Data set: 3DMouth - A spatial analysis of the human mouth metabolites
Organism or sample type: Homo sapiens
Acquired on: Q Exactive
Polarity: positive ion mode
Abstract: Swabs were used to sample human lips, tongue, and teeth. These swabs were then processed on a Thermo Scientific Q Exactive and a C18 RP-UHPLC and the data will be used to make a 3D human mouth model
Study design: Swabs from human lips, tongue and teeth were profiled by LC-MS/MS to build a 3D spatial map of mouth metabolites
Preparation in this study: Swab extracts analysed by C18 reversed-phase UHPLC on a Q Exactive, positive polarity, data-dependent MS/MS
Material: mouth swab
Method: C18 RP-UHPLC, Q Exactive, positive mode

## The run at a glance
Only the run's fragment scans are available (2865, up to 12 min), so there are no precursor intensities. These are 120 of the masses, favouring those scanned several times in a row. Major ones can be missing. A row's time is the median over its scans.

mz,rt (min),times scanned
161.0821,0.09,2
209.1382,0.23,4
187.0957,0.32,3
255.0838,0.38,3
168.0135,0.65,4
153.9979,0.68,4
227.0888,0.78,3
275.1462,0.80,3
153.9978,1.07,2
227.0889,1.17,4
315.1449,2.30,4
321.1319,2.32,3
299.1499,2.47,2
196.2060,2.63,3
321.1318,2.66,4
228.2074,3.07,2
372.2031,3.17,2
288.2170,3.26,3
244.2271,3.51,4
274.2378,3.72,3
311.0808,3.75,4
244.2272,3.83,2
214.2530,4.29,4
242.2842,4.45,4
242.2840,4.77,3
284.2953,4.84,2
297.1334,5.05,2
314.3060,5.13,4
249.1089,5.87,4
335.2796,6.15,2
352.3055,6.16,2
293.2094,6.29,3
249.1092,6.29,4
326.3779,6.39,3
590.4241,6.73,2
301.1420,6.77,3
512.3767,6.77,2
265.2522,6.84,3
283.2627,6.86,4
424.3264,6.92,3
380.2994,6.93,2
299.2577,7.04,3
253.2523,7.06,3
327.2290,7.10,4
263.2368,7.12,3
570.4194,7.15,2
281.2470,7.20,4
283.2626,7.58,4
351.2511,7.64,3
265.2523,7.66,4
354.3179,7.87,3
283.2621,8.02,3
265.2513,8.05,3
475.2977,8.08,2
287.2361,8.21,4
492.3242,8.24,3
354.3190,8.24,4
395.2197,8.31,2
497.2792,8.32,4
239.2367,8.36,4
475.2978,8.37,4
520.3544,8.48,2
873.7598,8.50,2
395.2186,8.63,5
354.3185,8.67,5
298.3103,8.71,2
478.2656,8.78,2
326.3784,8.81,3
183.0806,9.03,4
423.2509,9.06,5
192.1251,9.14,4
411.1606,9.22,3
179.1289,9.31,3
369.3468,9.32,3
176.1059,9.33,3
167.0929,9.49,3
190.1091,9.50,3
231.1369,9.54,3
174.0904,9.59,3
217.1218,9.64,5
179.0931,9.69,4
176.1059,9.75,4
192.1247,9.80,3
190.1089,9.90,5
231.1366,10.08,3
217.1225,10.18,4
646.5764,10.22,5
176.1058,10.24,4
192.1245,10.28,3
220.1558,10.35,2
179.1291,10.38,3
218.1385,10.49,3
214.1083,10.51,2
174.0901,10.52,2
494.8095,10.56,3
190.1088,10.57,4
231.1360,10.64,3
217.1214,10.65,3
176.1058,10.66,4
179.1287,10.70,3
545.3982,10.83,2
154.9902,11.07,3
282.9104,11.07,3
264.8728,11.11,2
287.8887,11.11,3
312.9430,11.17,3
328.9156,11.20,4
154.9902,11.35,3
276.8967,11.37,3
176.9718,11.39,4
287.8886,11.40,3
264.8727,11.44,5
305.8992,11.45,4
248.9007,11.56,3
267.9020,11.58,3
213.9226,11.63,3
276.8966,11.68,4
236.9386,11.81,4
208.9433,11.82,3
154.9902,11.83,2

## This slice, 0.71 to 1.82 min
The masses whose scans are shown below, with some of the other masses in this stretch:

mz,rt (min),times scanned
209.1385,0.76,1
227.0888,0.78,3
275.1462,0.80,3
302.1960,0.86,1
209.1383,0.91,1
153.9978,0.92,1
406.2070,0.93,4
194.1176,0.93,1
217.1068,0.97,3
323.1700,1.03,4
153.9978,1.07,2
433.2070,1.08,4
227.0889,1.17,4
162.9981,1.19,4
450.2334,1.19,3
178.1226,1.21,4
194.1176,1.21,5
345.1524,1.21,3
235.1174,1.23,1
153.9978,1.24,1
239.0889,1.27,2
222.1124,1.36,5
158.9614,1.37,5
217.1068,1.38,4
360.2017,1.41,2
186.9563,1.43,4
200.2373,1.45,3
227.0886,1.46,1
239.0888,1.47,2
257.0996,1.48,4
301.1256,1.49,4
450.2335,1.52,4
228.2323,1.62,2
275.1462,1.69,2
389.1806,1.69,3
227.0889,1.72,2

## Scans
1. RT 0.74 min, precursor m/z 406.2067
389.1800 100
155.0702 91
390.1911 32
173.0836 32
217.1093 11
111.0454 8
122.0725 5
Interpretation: Composition C18H32NO9+; not identified further.
Fragment ions:
- m/z 389.1800 C18H29O9+ (loss of NH3)
- m/z 217.1093 C10H17O5+
- m/z 155.0702 C8H11O3+
- m/z 111.0454 C6H7O2+

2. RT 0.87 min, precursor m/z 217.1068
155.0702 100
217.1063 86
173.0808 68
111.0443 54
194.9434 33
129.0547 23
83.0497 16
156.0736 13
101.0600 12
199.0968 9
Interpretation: Composition C10H17O5+; not identified further.
Fragment ions:
- m/z 217.1063 C10H17O5+ precursor
- m/z 199.0968 C10H15O4+ (loss of H2O)
- m/z 173.0808 C8H13O4+ (loss of C2H4O)
- m/z 155.0702 C8H11O3+ (loss of C2H6O2)
- m/z 129.0547 C6H9O3+ (loss of C4H8O2)
- m/z 111.0443 C6H7O2+
- m/z 101.0600 C5H9O2+
- m/z 83.0497 C5H7O+

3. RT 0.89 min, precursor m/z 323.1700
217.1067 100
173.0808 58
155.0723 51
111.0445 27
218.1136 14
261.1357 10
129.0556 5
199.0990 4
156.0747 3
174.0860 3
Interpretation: Composition C14H27O8+; not identified further.
Fragment ions:
- m/z 261.1357 C12H21O6+ (loss of C2H6O2)
- m/z 217.1067 C10H17O5+
- m/z 173.0808 C8H13O4+
- m/z 155.0723 C8H11O3+
- m/z 129.0556 C6H9O3+
- m/z 111.0445 C6H7O2+

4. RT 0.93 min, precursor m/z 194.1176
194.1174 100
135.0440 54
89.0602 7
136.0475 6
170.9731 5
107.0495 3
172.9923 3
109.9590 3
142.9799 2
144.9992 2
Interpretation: Composition C11H16NO2+; not identified further.
Fragment ions:
- m/z 194.1174 C11H16NO2+ precursor
- m/z 135.0440 C8H7O2+ (loss of C3H9N)
- m/z 107.0495 C7H7O+ (loss of C4H9NO)

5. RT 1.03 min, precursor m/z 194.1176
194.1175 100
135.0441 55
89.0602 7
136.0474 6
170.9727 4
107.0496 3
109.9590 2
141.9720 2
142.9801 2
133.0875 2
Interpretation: Composition C11H16NO2+; not identified further.
Fragment ions:
- m/z 194.1175 C11H16NO2+ precursor
- m/z 135.0441 C8H7O2+ (loss of C3H9N)
- m/z 107.0496 C7H7O+ (loss of C4H9NO)

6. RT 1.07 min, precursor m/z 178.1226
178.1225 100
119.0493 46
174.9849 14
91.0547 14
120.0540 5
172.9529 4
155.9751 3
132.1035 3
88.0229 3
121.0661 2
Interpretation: Composition C11H16NO+; not identified further.
Fragment ions:
- m/z 178.1225 C11H16NO+ precursor
- m/z 121.0661 C8H9O+ (loss of C3H7N)
- m/z 119.0493 C8H7O+ (loss of C3H9N)
- m/z 91.0547 C7H7+ (loss of C4H9NO)

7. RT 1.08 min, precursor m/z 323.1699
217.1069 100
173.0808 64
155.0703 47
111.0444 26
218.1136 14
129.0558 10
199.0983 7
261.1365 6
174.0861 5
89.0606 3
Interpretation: Composition C14H27O8+; not identified further. Class: Fatty Acyls.
Fragment ions:
- m/z 261.1365 C12H21O6+ (loss of C2H6O2)
- m/z 217.1069 C10H17O5+
- m/z 173.0808 C8H13O4+
- m/z 155.0703 C8H11O3+
- m/z 129.0558 C6H9O3+
- m/z 111.0444 C6H7O2+

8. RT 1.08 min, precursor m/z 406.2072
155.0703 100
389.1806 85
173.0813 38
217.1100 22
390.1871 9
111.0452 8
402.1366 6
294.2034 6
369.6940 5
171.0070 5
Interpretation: Composition C18H32NO9+; not identified further. Class: Carboxylic acids and derivatives.
Fragment ions:
- m/z 389.1806 C18H29O9+ (loss of NH3)
- m/z 173.0813 C8H13O4+
- m/z 155.0703 C8H11O3+
- m/z 111.0452 C6H7O2+

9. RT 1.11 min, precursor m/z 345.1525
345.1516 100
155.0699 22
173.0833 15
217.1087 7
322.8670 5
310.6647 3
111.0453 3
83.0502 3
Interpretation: Composition C14H26NaO8+; not identified further. Another ion of the same compound would help confirm this.
Fragment ions:
- m/z 345.1516 C14H26NaO8+ precursor
- m/z 217.1087 C10H17O5+
- m/z 173.0833 C8H13O4+
- m/z 111.0453 C6H7O2+
- m/z 83.0502 C5H7O+

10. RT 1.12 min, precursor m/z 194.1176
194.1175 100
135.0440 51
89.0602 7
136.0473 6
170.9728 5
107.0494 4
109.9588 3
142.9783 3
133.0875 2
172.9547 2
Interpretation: Composition C11H16NO2+; not identified further.
Fragment ions:
- m/z 194.1175 C11H16NO2+ precursor
- m/z 135.0440 C8H7O2+ (loss of C3H9N)
- m/z 107.0494 C7H7O+ (loss of C4H9NO)

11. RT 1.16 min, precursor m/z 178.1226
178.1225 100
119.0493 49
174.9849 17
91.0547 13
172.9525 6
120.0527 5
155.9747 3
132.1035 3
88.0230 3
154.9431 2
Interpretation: Composition C11H16NO+; not identified further.
Fragment ions:
- m/z 178.1225 C11H16NO+ precursor
- m/z 119.0493 C8H7O+ (loss of C3H9N)
- m/z 91.0547 C7H7+ (loss of C4H9NO)

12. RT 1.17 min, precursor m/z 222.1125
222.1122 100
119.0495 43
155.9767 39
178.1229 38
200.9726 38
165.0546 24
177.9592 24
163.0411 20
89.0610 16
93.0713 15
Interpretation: Composition C12H16NO3+; not identified further.
Fragment ions:
- m/z 222.1122 C12H16NO3+ precursor
- m/z 178.1229 C11H16NO+ (loss of CO2)
- m/z 165.0546 C9H9O3+ (loss of C3H7N)
- m/z 163.0411 C9H7O3+ (loss of C3H9N)
- m/z 119.0495 C8H7O+
- m/z 93.0713 C7H9+

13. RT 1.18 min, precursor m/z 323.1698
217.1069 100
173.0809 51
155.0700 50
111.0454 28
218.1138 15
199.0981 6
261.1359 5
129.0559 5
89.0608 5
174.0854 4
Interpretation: Composition C14H27O8+; not identified further.
Fragment ions:
- m/z 261.1359 C12H21O6+ (loss of C2H6O2)
- m/z 217.1069 C10H17O5+
- m/z 173.0809 C8H13O4+
- m/z 155.0700 C8H11O3+
- m/z 129.0559 C6H9O3+
- m/z 111.0454 C6H7O2+
- m/z 89.0608 C4H9O2+

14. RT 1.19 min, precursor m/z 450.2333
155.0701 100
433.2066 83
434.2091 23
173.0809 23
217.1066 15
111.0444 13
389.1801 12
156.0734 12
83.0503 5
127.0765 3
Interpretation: Likely 1,4,7,14,17,20-hexaoxacyclohexacosane-8,13,21,26-tetrone, O=C1CCCCC(=O)OCCOCCOC(=O)CCCCC(=O)OCCOCCO1 (C20H32O10, [M+NH4]+).
Possible structures for C20H32O10 [M+NH4]+ (probability):
- 1,4,7,14,17,20-hexaoxacyclohexacosane-8,13,21,26-tetrone, O=C1CCCCC(=O)OCCOCCOC(=O)CCCCC(=O)OCCOCCO1 (0.74)
- something else (0.26)
Fragment ions:
- m/z 433.2066 C20H33O10+ (loss of NH3)
- m/z 389.1801 C18H29O9+ (loss of C2H7NO)
- m/z 217.1066 C10H17O5+
- m/z 173.0809 C8H13O4+
- m/z 155.0701 C8H11O3+
- m/z 111.0444 C6H7O2+
- m/z 83.0503 C5H7O+

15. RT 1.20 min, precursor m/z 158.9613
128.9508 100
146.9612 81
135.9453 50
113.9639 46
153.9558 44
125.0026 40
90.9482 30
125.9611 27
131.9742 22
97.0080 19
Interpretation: Reads as salt cluster ion.

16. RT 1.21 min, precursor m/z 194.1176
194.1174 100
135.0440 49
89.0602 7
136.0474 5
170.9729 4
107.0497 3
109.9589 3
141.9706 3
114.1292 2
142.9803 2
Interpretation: Composition C11H16NO2+; not identified further.
Fragment ions:
- m/z 194.1174 C11H16NO2+ precursor
- m/z 135.0440 C8H7O2+ (loss of C3H9N)
- m/z 107.0497 C7H7O+ (loss of C4H9NO)

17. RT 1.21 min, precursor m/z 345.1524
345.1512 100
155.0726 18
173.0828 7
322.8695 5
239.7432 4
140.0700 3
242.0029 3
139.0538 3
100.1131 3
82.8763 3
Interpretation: Tentatively bis[2-(2-hydroxyethoxy)ethyl] hexanedioate, O=C(CCCCC(=O)OCCOCCO)OCCOCCO (C14H26O8, [M+Na]+). Another ion of the same compound would help confirm this.
Fragment ions:
- m/z 345.1512 C14H26NaO8+ precursor
- m/z 173.0828 C8H13O4+
- m/z 155.0726 C8H11O3+

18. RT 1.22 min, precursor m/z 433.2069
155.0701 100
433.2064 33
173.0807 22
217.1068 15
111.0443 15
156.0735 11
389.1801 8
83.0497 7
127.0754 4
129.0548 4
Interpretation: Tentatively 1,4,7,14,17,20-hexaoxacyclohexacosane-8,13,21,26-tetrone, O=C1CCCCC(=O)OCCOCCOC(=O)CCCCC(=O)OCCOCCO1 (C20H32O10, [M+H]+).
Possible structures for C20H32O10 [M+H]+ (probability):
- 1,4,7,14,17,20-hexaoxacyclohexacosane-8,13,21,26-tetrone, O=C1CCCCC(=O)OCCOCCOC(=O)CCCCC(=O)OCCOCCO1 (0.67)
- something else (0.33)
Fragment ions:
- m/z 433.2064 C20H33O10+ precursor
- m/z 389.1801 C18H29O9+ (loss of C2H4O)
- m/z 217.1068 C10H17O5+
- m/z 173.0807 C8H13O4+
- m/z 155.0701 C8H11O3+
- m/z 129.0548 C6H9O3+
- m/z 127.0754 C7H11O2+
- m/z 111.0443 C6H7O2+
- m/z 83.0497 C5H7O+

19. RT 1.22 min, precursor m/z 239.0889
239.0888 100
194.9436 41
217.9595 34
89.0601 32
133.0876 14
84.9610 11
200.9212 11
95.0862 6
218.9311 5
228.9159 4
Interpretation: Tentative composition C10H16NaO5+. Another ion of the same compound would help confirm this.

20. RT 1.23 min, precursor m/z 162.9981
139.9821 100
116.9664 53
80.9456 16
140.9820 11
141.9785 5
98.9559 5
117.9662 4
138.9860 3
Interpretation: Reads as inorganic or metal-containing ion.

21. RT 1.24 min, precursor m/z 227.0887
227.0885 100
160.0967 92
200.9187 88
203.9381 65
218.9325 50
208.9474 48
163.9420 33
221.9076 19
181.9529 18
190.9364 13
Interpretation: Reads as inorganic or metal-containing ion.

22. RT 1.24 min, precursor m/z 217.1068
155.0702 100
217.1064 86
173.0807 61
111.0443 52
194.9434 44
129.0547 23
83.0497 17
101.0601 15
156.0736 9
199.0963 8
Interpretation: Tentative composition C10H17O5+.
Fragment ions:
- m/z 217.1064 C10H17O5+ precursor
- m/z 199.0963 C10H15O4+ (loss of H2O)
- m/z 173.0807 C8H13O4+ (loss of C2H4O)
- m/z 155.0702 C8H11O3+ (loss of C2H6O2)
- m/z 129.0547 C6H9O3+ (loss of C4H8O2)
- m/z 111.0443 C6H7O2+
- m/z 101.0601 C5H9O2+
- m/z 83.0497 C5H7O+

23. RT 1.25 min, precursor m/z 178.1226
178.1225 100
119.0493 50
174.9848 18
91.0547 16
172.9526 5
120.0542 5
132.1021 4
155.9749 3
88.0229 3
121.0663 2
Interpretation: Composition C11H16NO+; not identified further.
Fragment ions:
- m/z 178.1225 C11H16NO+ precursor
- m/z 119.0493 C8H7O+ (loss of C3H9N)
- m/z 91.0547 C7H7+ (loss of C4H9NO)

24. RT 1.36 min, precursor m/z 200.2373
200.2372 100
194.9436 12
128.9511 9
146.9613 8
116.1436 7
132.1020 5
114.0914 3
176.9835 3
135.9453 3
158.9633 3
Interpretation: Tentative composition C13H30N+. This scan alone may not settle the call.

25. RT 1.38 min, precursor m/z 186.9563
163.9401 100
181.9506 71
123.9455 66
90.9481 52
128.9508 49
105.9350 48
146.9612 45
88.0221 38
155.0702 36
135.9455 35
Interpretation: Reads as inorganic or metal-containing ion.

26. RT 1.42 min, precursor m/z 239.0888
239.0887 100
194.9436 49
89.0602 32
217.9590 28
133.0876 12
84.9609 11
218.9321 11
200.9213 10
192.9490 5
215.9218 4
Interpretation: Tentative composition C10H16NaO5+. Another ion of the same compound would help confirm this.

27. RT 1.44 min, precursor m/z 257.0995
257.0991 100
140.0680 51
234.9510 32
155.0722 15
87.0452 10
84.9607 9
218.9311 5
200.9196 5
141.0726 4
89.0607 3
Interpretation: Tentative composition C10H18NaO6+. Another ion of the same compound would help confirm this.

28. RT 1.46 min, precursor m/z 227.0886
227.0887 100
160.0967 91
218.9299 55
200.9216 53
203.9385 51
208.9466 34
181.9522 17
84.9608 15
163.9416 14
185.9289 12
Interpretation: Reads as inorganic or metal-containing ion.

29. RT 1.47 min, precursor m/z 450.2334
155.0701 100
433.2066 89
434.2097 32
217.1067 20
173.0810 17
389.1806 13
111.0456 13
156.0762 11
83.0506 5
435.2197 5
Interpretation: Likely 1,4,7,14,17,20-hexaoxacyclohexacosane-8,13,21,26-tetrone, O=C1CCCCC(=O)OCCOCCOC(=O)CCCCC(=O)OCCOCCO1 (C20H32O10, [M+NH4]+). Class: Carboxylic acids and derivatives.
Possible structures for C20H32O10 [M+NH4]+ (probability):
- 1,4,7,14,17,20-hexaoxacyclohexacosane-8,13,21,26-tetrone, O=C1CCCCC(=O)OCCOCCOC(=O)CCCCC(=O)OCCOCCO1 (0.74)
- something else (0.26)
Fragment ions:
- m/z 433.2066 C20H33O10+ (loss of NH3)
- m/z 389.1806 C18H29O9+ (loss of C2H7NO)
- m/z 217.1067 C10H17O5+
- m/z 173.0810 C8H13O4+
- m/z 155.0701 C8H11O3+
- m/z 111.0456 C6H7O2+
- m/z 83.0506 C5H7O+

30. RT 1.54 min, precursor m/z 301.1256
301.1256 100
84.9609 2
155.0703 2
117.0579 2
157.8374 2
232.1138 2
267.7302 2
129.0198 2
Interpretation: Tentative composition C13H18N4NaO3+. Another ion of the same compound would help confirm this.

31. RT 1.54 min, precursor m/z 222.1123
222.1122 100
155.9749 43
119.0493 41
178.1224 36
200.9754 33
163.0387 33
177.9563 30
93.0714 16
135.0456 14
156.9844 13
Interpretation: Composition C12H16NO3+; not identified further.
Fragment ions:
- m/z 222.1122 C12H16NO3+ precursor
- m/z 178.1224 C11H16NO+ (loss of CO2)
- m/z 163.0387 C9H7O3+ (loss of C3H9N)
- m/z 135.0456 C8H7O2+ (loss of C4H9NO)
- m/z 119.0493 C8H7O+
- m/z 93.0714 C7H9+

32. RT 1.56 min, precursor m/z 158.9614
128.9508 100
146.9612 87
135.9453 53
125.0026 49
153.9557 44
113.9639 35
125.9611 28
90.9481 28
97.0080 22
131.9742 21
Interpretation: Reads as salt cluster ion.

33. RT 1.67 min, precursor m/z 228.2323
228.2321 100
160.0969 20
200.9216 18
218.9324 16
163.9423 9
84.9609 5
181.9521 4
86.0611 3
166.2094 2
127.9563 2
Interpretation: Reads as inorganic or metal-containing ion.

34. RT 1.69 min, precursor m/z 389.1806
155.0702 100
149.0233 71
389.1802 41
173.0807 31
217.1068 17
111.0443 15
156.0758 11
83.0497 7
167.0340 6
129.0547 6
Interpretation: Tentatively 1,4,7,14,17-pentaoxacyclotricosane-8,13,18,23-tetrone, O=C1CCCCC(=O)OCCOC(=O)CCCCC(=O)OCCOCCO1 (C18H28O9, [M+H]+).
Possible structures for C18H28O9 [M+H]+ (probability):
- 1,4,7,14,17-pentaoxacyclotricosane-8,13,18,23-tetrone, O=C1CCCCC(=O)OCCOC(=O)CCCCC(=O)OCCOCCO1 (0.65)
- something else (0.35)
Fragment ions:
- m/z 389.1802 C18H29O9+ precursor
- m/z 217.1068 C10H17O5+
- m/z 173.0807 C8H13O4+
- m/z 167.0340 C8H7O4+
- m/z 155.0702 C8H11O3+
- m/z 149.0233 C8H5O3+
- m/z 129.0547 C6H9O3+
- m/z 111.0443 C6H7O2+
- m/z 83.0497 C5H7O+

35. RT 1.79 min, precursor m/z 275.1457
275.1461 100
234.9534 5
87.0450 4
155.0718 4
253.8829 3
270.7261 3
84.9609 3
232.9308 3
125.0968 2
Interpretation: Tentative composition C11H24NaO6+. Another ion of the same compound would help confirm this.

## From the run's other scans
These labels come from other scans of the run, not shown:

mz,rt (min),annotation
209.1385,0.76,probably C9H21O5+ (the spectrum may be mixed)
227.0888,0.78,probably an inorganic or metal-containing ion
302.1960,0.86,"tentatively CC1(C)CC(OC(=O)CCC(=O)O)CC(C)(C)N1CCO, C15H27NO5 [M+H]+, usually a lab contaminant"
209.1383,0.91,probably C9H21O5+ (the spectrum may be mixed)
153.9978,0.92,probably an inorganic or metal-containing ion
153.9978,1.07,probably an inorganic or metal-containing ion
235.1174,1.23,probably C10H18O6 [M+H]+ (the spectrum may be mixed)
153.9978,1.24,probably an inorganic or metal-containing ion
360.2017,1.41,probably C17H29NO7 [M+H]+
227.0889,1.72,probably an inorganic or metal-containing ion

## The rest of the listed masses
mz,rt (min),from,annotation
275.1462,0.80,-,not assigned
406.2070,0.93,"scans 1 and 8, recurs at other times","C18H32NO9+ (perhaps background, or a peak's tail)"
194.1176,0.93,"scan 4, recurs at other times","C11H16NO2+ (perhaps background, or a peak's tail)"
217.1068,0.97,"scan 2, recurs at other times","C10H17O5+ (perhaps background, or a peak's tail)"
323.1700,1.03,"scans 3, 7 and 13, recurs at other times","C14H27O8+ (perhaps background, or a peak's tail)"
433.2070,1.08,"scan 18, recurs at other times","tentatively 1,4,7,14,17,20-hexaoxacyclohexacosane-8,13,21,26-tetrone, C20H32O10 [M+H]+, usually a lab contaminant (perhaps background, or a peak's tail)"
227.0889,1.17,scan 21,probably an inorganic or metal-containing ion
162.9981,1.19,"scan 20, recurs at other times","probably an inorganic or metal-containing ion (perhaps background, or a peak's tail)"
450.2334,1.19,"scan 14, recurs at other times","likely 1,4,7,14,17,20-hexaoxacyclohexacosane-8,13,21,26-tetrone, C20H32O10 [M+NH4]+, usually a lab contaminant (perhaps background, or a peak's tail)"
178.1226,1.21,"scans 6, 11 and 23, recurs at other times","C11H16NO+ (perhaps background, or a peak's tail)"
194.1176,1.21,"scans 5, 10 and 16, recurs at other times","C11H16NO2+ (perhaps background, or a peak's tail)"
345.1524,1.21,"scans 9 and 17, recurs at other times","tentatively bis[2-(2-hydroxyethoxy)ethyl] hexanedioate, C14H26O8 [M+Na]+, usually a lab contaminant (perhaps background, or a peak's tail)"
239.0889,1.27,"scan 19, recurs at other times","tentatively C10H16NaO5+ (perhaps background, or a peak's tail)"
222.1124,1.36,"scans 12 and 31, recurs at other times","C12H16NO3+ (perhaps background, or a peak's tail)"
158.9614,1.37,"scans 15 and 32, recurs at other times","probably a salt cluster ion (perhaps background, or a peak's tail)"
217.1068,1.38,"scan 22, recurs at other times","tentatively C10H17O5+ (perhaps background, or a peak's tail)"
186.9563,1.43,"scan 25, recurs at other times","probably an inorganic or metal-containing ion (perhaps background, or a peak's tail)"
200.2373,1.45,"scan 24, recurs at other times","tentatively C13H30N+ (perhaps background, or a peak's tail)"
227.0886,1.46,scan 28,probably an inorganic or metal-containing ion
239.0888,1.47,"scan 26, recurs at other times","tentatively C10H16NaO5+ (perhaps background, or a peak's tail)"
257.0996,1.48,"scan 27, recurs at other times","tentatively C10H18NaO6+ (perhaps background, or a peak's tail)"
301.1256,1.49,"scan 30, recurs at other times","tentatively C13H18N4NaO3+ (perhaps background, or a peak's tail)"
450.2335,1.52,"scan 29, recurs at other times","likely 1,4,7,14,17,20-hexaoxacyclohexacosane-8,13,21,26-tetrone, C20H32O10 [M+NH4]+, usually a lab contaminant (perhaps background, or a peak's tail)"
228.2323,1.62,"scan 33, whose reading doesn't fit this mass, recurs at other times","not assigned (perhaps background, or a peak's tail)"
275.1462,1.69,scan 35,tentatively C11H24NaO6+
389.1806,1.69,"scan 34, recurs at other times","tentatively 1,4,7,14,17-pentaoxacyclotricosane-8,13,18,23-tetrone, C18H28O9 [M+H]+, usually a lab contaminant (perhaps background, or a peak's tail)"